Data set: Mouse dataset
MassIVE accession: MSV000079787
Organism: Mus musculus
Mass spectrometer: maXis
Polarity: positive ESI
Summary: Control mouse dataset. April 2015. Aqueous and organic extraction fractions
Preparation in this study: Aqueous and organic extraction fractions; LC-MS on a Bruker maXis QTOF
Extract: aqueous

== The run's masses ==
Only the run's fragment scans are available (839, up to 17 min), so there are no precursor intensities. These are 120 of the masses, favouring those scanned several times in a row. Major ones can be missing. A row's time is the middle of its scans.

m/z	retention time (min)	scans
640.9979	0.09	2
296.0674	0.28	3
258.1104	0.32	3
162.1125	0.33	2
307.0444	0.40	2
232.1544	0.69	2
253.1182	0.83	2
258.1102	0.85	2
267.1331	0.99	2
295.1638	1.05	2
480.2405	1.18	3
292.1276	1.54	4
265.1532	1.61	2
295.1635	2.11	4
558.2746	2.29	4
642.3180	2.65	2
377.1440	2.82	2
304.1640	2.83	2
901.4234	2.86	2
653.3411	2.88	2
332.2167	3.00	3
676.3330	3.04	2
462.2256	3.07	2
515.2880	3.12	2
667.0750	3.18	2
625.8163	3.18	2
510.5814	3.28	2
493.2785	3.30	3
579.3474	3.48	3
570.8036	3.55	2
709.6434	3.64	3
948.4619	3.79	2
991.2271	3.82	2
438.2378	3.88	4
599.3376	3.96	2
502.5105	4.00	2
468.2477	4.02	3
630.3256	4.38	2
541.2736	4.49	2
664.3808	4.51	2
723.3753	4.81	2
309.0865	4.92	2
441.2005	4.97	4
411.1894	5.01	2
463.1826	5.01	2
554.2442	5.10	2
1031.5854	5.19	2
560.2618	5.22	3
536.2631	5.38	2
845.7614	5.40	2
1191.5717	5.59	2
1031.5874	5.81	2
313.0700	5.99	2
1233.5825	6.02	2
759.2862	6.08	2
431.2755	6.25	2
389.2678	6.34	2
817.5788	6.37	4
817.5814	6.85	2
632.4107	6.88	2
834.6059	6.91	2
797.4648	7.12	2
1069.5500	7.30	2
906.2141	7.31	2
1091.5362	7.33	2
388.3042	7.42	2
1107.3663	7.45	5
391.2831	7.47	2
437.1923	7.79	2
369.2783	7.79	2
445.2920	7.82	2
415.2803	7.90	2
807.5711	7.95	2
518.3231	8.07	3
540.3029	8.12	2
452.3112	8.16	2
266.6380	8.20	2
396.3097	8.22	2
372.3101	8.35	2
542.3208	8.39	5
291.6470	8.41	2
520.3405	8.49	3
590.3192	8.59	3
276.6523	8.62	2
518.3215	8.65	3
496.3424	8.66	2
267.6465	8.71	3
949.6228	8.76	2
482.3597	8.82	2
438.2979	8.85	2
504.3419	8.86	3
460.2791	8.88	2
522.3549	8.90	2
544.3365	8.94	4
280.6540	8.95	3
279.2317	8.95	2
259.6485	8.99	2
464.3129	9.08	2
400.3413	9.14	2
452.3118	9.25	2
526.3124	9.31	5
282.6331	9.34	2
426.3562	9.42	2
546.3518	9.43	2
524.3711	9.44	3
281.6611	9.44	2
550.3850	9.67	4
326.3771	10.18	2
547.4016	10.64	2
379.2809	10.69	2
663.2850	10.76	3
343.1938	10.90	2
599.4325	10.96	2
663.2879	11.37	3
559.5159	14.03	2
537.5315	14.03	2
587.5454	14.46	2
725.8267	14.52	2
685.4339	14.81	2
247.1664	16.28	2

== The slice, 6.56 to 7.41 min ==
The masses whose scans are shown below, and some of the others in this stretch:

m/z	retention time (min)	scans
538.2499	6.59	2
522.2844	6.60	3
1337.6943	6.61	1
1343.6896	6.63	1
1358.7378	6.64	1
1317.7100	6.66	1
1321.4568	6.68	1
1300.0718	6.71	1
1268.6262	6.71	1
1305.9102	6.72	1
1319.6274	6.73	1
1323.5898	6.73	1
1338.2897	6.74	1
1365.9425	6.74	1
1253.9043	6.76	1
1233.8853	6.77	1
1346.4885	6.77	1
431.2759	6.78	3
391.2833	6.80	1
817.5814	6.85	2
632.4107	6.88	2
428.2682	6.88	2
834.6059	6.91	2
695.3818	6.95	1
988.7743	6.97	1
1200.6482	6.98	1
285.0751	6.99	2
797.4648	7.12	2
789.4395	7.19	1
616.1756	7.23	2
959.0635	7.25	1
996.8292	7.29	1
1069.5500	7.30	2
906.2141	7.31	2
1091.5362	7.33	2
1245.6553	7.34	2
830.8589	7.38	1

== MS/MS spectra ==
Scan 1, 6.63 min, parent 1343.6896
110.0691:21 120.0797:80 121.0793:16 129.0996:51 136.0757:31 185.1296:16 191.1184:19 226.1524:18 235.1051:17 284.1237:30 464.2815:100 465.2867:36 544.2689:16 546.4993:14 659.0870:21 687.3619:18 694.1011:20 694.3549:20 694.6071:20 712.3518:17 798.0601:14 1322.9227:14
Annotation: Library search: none. Formula: undetermined. Small ions: 136.0757 C8H10NO+, 120.0797 C8H10N+. Commonly read as 136.0757 (tyrosine immonium), 120.0797 (phenylalanine immonium), though other structures fit.

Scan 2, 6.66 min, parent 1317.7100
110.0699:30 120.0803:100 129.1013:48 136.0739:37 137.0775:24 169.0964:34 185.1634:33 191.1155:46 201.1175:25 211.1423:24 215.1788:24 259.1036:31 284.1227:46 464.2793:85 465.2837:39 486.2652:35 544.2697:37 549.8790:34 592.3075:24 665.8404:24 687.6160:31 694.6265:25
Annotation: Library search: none. Formula: undetermined. Small ions: 120.0803 C8H10N+, 110.0699 C5H8N3+. Commonly read as 120.0803 (phenylalanine immonium), 110.0699 (histidine immonium), though other structures fit.

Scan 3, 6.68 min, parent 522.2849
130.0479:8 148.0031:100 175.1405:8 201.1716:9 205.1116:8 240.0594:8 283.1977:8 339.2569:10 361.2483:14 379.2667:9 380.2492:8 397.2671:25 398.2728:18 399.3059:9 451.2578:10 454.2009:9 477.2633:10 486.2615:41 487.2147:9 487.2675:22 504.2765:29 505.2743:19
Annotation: The ion is C26H45NNaO6S+.
Possible structures for C26H45NO6S [M+Na]+ (probability):
  0.28 Taurodeoxycholic acid, CC(CCC(=O)NCCS(=O)(=O)O)C1CCC2C3CCC4CC(O)CCC4(C)C3CC(O)C12C
  0.72 none of these
Peaks:
  397.2671 C24H38NaO3+ (loss of C2H7NO3S)
  477.2633 C25H42NaO5S+ (loss of CH3NO)

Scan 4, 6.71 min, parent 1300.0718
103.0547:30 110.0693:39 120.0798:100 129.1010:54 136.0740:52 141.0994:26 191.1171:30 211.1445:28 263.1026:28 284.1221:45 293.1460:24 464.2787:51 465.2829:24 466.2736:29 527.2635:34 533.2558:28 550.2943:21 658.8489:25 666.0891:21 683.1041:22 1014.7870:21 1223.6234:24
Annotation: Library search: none. Formula: undetermined. Small ions: 120.0798 C8H10N+. Commonly read as 120.0798 (phenylalanine immonium), though other structures fit.

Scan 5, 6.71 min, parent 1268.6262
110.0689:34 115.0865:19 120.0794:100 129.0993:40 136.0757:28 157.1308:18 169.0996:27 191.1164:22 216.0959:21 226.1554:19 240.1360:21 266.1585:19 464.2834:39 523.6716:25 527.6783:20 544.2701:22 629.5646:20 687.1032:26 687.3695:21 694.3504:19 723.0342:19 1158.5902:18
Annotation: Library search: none. Formula: undetermined. Small ions: 169.0996 C13H13+, 136.0757 C8H10NO+, 120.0794 C8H10N+, 115.0865 C5H11N2O+. Commonly read as 136.0757 (tyrosine immonium), 120.0794 (phenylalanine immonium), though other structures fit.

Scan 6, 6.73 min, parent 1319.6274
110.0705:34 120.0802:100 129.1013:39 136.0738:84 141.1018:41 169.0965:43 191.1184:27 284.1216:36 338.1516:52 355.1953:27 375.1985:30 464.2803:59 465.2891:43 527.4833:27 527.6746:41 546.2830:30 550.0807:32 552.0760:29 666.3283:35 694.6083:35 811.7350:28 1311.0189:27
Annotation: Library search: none. Formula: undetermined. Small ions: 141.1018 C7H13N2O+, 120.0802 C8H10N+, 110.0705 C5H8N3+. Commonly read as 120.0802 (phenylalanine immonium), 110.0705 (histidine immonium), though other structures fit.

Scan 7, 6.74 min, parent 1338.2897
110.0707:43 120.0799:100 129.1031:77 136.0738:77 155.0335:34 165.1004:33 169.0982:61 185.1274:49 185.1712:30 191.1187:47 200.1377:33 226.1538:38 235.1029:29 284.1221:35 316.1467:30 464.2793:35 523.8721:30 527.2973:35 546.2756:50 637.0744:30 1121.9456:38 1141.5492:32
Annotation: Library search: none. Formula: undetermined. Small ions: 155.0335 C7H7O4+, 120.0799 C8H10N+. Commonly read as 120.0799 (phenylalanine immonium), though other structures fit.

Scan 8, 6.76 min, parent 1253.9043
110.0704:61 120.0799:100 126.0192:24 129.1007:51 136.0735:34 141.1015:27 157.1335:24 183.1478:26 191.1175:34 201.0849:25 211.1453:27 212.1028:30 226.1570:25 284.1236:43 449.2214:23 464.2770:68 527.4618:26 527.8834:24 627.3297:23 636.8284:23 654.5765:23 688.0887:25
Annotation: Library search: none. Formula: undetermined. Small ions: 157.1335 C8H17N2O+, 120.0799 C8H10N+, 110.0704 C5H8N3+. Commonly read as 120.0799 (phenylalanine immonium), 110.0704 (histidine immonium), though other structures fit.

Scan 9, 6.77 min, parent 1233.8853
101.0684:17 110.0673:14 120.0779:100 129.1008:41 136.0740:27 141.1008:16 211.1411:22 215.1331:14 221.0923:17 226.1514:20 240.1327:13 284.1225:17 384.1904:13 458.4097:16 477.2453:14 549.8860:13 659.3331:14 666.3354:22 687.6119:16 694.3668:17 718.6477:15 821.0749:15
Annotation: C63H117N12O12+; most likely C63H113N11O12 as [M+NH4]+. No structure assigned.
Possible structures for C63H113N11O12 [M+NH4]+ (probability):
  0.05 CC=CCC(C)C(O)C1C(=O)NC(CC)C(=O)N(C)CC(=O)N(C)C(CC(C)C)C(=O)NC(C(C)C)C(=O)N(C)C(CC(C)C)C(=O)N(C)C(C)C(=O)NC(C)C(=O)N(C)C(CC(C)C)C(=O)N(C)C(CC(C)C)C(=O)N(C)C(C(C)C)C(=O)N1C
  0.05 CC=CCC(C)C(O)C1C(=O)NC(CC)C(=O)N(C)CC(=O)N(C)C(CC(C)C)C(=O)NC(C(C)C)C(=O)N(C)C(CC(C)C)C(=O)NC(C)C(=O)NC(C)C(=O)N(C)C(CC(C)C)C(=O)CN(C)C(CC(C)C)C(=O)N(C)C(C(C)C)C(=O)N1C
  0.04 Alisporivir, CC=CCC(C)C(O)C1C(=O)NC(CC)C(=O)N(C)C(C)C(=O)N(CC)C(C(C)C)C(=O)NC(C(C)C)C(=O)N(C)C(CC(C)C)C(=O)NC(C)C(=O)NC(C)C(=O)N(C)C(CC(C)C)C(=O)N(C)C(CC(C)C)C(=O)N(C)C(C(C)C)C(=O)N1C
  0.04 CC=CCC(C)C(O)C1C(=O)NC(CC)C(=O)N(C)C(C)C(=O)N(C)C(CC(C)C)C(=O)NC(C(C)C)C(=O)N(C)C(CC(C)C)C(=O)NC(C)C(=O)NC(C)C(=O)N(C)C(CC(C)C)C(=O)N(C)C(CC(C)C)C(=O)N(C)C(C(C)C)C(=O)N1C
  0.04 CC=CCC(C)C(O)C1C(=O)NC(CC)C(=O)N(C)CC(=O)N(C)C(C(C)CC)C(=O)N(C)C(C(C)C)C(=O)N(C)C(CC(C)C)C(=O)NC(C)C(=O)NC(C)C(=O)N(C)C(CC(C)C)C(=O)N(C)C(C(C)CC)C(=O)N(C)C(C(C)C)C(=O)N1C
  0.78 none of these
Peaks:
  136.0740 C6H8N4+•
  141.1008 C7H13N2O+
  240.1327 C11H18N3O3+

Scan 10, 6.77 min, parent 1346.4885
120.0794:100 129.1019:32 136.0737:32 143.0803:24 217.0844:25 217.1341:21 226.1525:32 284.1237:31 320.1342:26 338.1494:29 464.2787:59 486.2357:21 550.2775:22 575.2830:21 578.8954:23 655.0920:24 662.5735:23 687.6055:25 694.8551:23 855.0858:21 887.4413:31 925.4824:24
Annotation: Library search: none. Formula: undetermined. Small ions: 143.0803 C6H11N2O2+, 120.0794 C8H10N+. Commonly read as 120.0794 (phenylalanine immonium), though other structures fit.

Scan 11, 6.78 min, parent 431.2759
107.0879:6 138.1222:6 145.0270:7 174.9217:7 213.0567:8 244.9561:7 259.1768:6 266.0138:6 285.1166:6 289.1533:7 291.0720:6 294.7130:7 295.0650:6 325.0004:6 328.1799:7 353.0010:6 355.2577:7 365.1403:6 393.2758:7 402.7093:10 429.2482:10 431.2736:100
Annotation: The ion is C24H40NaO5+. This scan alone may not settle the call.

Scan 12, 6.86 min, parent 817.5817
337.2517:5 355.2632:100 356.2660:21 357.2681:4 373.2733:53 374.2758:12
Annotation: The ion is C48H81O10+.
Peaks:
  337.2517 C24H33O+
  355.2632 C24H35O2+
  373.2733 C24H37O3+

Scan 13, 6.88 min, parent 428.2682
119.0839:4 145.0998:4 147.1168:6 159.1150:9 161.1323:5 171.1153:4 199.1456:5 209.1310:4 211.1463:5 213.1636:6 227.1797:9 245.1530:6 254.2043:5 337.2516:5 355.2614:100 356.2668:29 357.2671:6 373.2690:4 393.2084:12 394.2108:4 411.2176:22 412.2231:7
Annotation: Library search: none. Formula: undetermined. Small ions: 161.1323 C12H17+, 147.1168 C11H15+.

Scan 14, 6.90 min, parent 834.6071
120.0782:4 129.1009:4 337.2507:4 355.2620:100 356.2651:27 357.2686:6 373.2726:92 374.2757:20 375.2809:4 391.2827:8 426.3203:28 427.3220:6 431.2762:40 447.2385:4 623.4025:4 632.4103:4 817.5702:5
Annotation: The ion is C48H84NO10+. Likely class: Steroids and steroid derivatives.
Peaks:
  337.2507 C24H33O+
  355.2620 C24H35O2+
  373.2726 C24H37O3+
  391.2827 C24H39O4+
  426.3203 C24H44NO5+
  431.2762 C26H39O5+

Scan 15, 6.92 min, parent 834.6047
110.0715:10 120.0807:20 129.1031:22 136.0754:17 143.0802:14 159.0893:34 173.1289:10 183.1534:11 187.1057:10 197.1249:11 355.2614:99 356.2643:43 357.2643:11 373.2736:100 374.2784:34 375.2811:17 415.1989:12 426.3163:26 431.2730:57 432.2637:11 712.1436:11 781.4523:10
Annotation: Tentative composition C48H84NO10+.
Peaks:
  120.0807 C8H10N+
  136.0754 C8H10NO+
  355.2614 C24H35O2+
  373.2736 C24H37O3+
  415.1989 C23H29NO6+•
  431.2730 C33H35+
  432.2637 C29H36O3+•

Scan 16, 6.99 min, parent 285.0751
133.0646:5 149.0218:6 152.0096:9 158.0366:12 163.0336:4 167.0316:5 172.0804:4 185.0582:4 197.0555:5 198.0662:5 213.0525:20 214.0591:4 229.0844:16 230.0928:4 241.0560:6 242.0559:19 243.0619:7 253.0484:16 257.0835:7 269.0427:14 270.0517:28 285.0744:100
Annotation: Formula C16H12O5, ion [M+H]+. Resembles biochanin A (COc1ccc(-c2coc3cc(O)cc(O)c3c2=O)cc1) but not peak for peak; possibly an isomer.
Peaks:
  149.0218 C8H5O3+ (loss of C8H8O2)
  152.0096 C7H4O4+•
  213.0525 C13H9O3+ (loss of C3H4O2)
  229.0844 C14H13O3+ (loss of C2O2)
  242.0559 C14H10O4+•
  253.0484 C15H9O4+ (loss of CH4O)
  269.0427 C15H9O5+ (loss of CH4)
  270.0517 C15H10O5+•
  285.0744 C16H13O5+ (precursor)

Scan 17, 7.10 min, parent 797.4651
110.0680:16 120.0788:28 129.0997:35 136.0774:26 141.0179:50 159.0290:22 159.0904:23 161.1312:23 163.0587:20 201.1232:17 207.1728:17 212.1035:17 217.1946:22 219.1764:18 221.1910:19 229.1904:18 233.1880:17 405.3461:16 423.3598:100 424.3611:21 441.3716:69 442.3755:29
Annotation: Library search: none. Formula: undetermined. Small ions: 161.1312 C12H17+, 159.0904 C10H11N2+, 141.0179 C6H5O4+. Commonly read as 159.0904 (tryptophan immonium), though other structures fit.

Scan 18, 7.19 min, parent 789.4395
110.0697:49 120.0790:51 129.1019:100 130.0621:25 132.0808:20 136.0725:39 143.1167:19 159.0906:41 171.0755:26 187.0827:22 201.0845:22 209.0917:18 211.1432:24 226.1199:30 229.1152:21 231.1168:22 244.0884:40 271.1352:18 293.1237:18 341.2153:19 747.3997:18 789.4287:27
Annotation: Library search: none. Formula: undetermined. Small ions: 171.0755 C7H11N2O3+, 159.0906 C10H11N2+, 132.0808 C9H10N+. Commonly read as 159.0906 (tryptophan immonium), though other structures fit.

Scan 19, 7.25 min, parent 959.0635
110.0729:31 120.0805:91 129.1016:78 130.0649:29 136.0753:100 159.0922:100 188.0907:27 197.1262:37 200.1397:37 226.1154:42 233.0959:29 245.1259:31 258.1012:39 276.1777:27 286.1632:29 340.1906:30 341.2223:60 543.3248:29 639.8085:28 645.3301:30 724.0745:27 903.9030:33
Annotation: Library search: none. Formula: undetermined. Small ions: 136.0753 C8H10NO+, 130.0649 C9H8N+, 120.0805 C8H10N+. Commonly read as 136.0753 (tyrosine immonium), 130.0649 (indole methylene), 120.0805 (phenylalanine immonium), though other structures fit.

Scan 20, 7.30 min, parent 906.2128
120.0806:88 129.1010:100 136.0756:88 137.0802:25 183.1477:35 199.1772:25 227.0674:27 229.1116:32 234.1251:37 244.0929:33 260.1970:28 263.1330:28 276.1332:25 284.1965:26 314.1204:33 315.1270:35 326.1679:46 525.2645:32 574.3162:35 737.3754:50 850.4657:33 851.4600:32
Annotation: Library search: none. Formula: undetermined. Small ions: 136.0756 C8H10NO+, 120.0806 C8H10N+. Commonly read as 136.0756 (tyrosine immonium), 120.0806 (phenylalanine immonium), though other structures fit.

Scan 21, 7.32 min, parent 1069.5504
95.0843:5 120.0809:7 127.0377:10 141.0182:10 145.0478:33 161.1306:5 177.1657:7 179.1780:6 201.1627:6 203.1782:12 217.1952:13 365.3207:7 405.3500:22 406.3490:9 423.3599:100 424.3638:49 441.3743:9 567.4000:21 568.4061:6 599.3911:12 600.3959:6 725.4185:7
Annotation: Likely Soyasaponin bg, CC1=C(O)C(=O)CC(OC2CC(C)(C)CC3C4=CCC5C6(C)CCC(OC7OC(C(=O)O)C(O)C(O)C7OC7OC(CO)C(O)C(O)C7OC7OC(C)C(O)C(O)C7O)C(C)(CO)C6CCC5(C)C4(C)CCC23C)O1 or a close isomer (C54H84O21, [M+H]+).
Peaks:
  95.0843 C7H11+
  127.0377 C6H7O3+
  141.0182 C6H5O4+
  145.0478 C6H9O4+
  179.1780 C13H23+
  201.1627 C15H21+
  203.1782 C15H23+
  217.1952 C16H25+
  405.3500 C30H45+
  423.3599 C30H47O+
  599.3911 C36H55O7+
  725.4185 C42H61O10+

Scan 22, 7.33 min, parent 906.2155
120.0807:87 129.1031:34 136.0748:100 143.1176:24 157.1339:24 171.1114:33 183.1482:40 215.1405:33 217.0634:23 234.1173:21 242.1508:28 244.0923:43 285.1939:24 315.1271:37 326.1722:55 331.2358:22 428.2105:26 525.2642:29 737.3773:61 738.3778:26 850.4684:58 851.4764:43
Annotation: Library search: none. Formula: undetermined. Small ions: 143.1176 C7H15N2O+, 120.0807 C8H10N+. Commonly read as 120.0807 (phenylalanine immonium), though other structures fit.

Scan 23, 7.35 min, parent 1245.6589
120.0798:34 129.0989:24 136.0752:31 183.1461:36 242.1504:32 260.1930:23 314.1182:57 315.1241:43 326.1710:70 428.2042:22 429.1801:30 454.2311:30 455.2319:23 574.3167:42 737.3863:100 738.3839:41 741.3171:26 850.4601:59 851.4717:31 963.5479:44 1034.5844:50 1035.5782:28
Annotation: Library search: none. Formula: undetermined. Small ions: 136.0752 C8H10NO+, 120.0798 C8H10N+. Commonly read as 136.0752 (tyrosine immonium), 120.0798 (phenylalanine immonium), though other structures fit.

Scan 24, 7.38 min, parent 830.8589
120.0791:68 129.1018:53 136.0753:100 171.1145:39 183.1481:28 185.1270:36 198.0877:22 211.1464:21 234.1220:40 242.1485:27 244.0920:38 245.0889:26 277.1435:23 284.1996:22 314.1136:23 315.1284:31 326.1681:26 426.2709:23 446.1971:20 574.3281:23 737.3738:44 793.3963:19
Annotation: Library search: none. Formula: undetermined. Small ions: 136.0753 C8H10NO+. Commonly read as 136.0753 (tyrosine immonium), though other structures fit.

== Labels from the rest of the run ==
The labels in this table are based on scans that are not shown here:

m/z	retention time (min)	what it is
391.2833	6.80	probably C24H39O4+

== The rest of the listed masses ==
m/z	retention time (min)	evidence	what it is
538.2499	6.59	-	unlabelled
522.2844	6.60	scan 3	C26H45NNaO6S+
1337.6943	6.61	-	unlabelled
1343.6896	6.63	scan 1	unlabelled
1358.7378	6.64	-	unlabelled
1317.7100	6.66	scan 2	unlabelled
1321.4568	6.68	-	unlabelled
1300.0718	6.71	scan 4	unlabelled
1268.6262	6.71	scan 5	unlabelled
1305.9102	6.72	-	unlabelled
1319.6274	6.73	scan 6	unlabelled
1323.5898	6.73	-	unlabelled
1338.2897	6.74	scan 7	unlabelled
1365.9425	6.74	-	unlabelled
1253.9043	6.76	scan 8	unlabelled
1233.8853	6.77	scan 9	probably C63H113N11O12 [M+NH4]+
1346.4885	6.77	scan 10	unlabelled
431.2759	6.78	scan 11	probably C24H40NaO5+
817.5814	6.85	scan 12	C48H81O10+
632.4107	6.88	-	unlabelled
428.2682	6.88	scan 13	unlabelled
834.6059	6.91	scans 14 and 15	C48H84NO10+
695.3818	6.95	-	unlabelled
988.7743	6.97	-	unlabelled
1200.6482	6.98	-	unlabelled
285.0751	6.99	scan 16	tentatively biochanin A or an isomer, C16H12O5 [M+H]+
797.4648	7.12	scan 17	unlabelled
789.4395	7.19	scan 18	unlabelled
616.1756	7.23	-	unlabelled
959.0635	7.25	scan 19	unlabelled
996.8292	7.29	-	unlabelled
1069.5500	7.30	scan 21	likely Soyasaponin bg or an isomer, C54H84O21 [M+H]+
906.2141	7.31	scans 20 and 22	unlabelled
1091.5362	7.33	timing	probably [M+Na]+ of the molecule that gives 1069.5500 (likely Soyasaponin bg or an isomer)
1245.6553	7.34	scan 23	unlabelled
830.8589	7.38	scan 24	unlabelled

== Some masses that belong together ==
- At 7.30 min, 2 masses probably come from one molecule, likely Soyasaponin bg or an isomer (C54H84O21): 1069.5500 [M+H]+ and 1091.5362 [M+Na]+.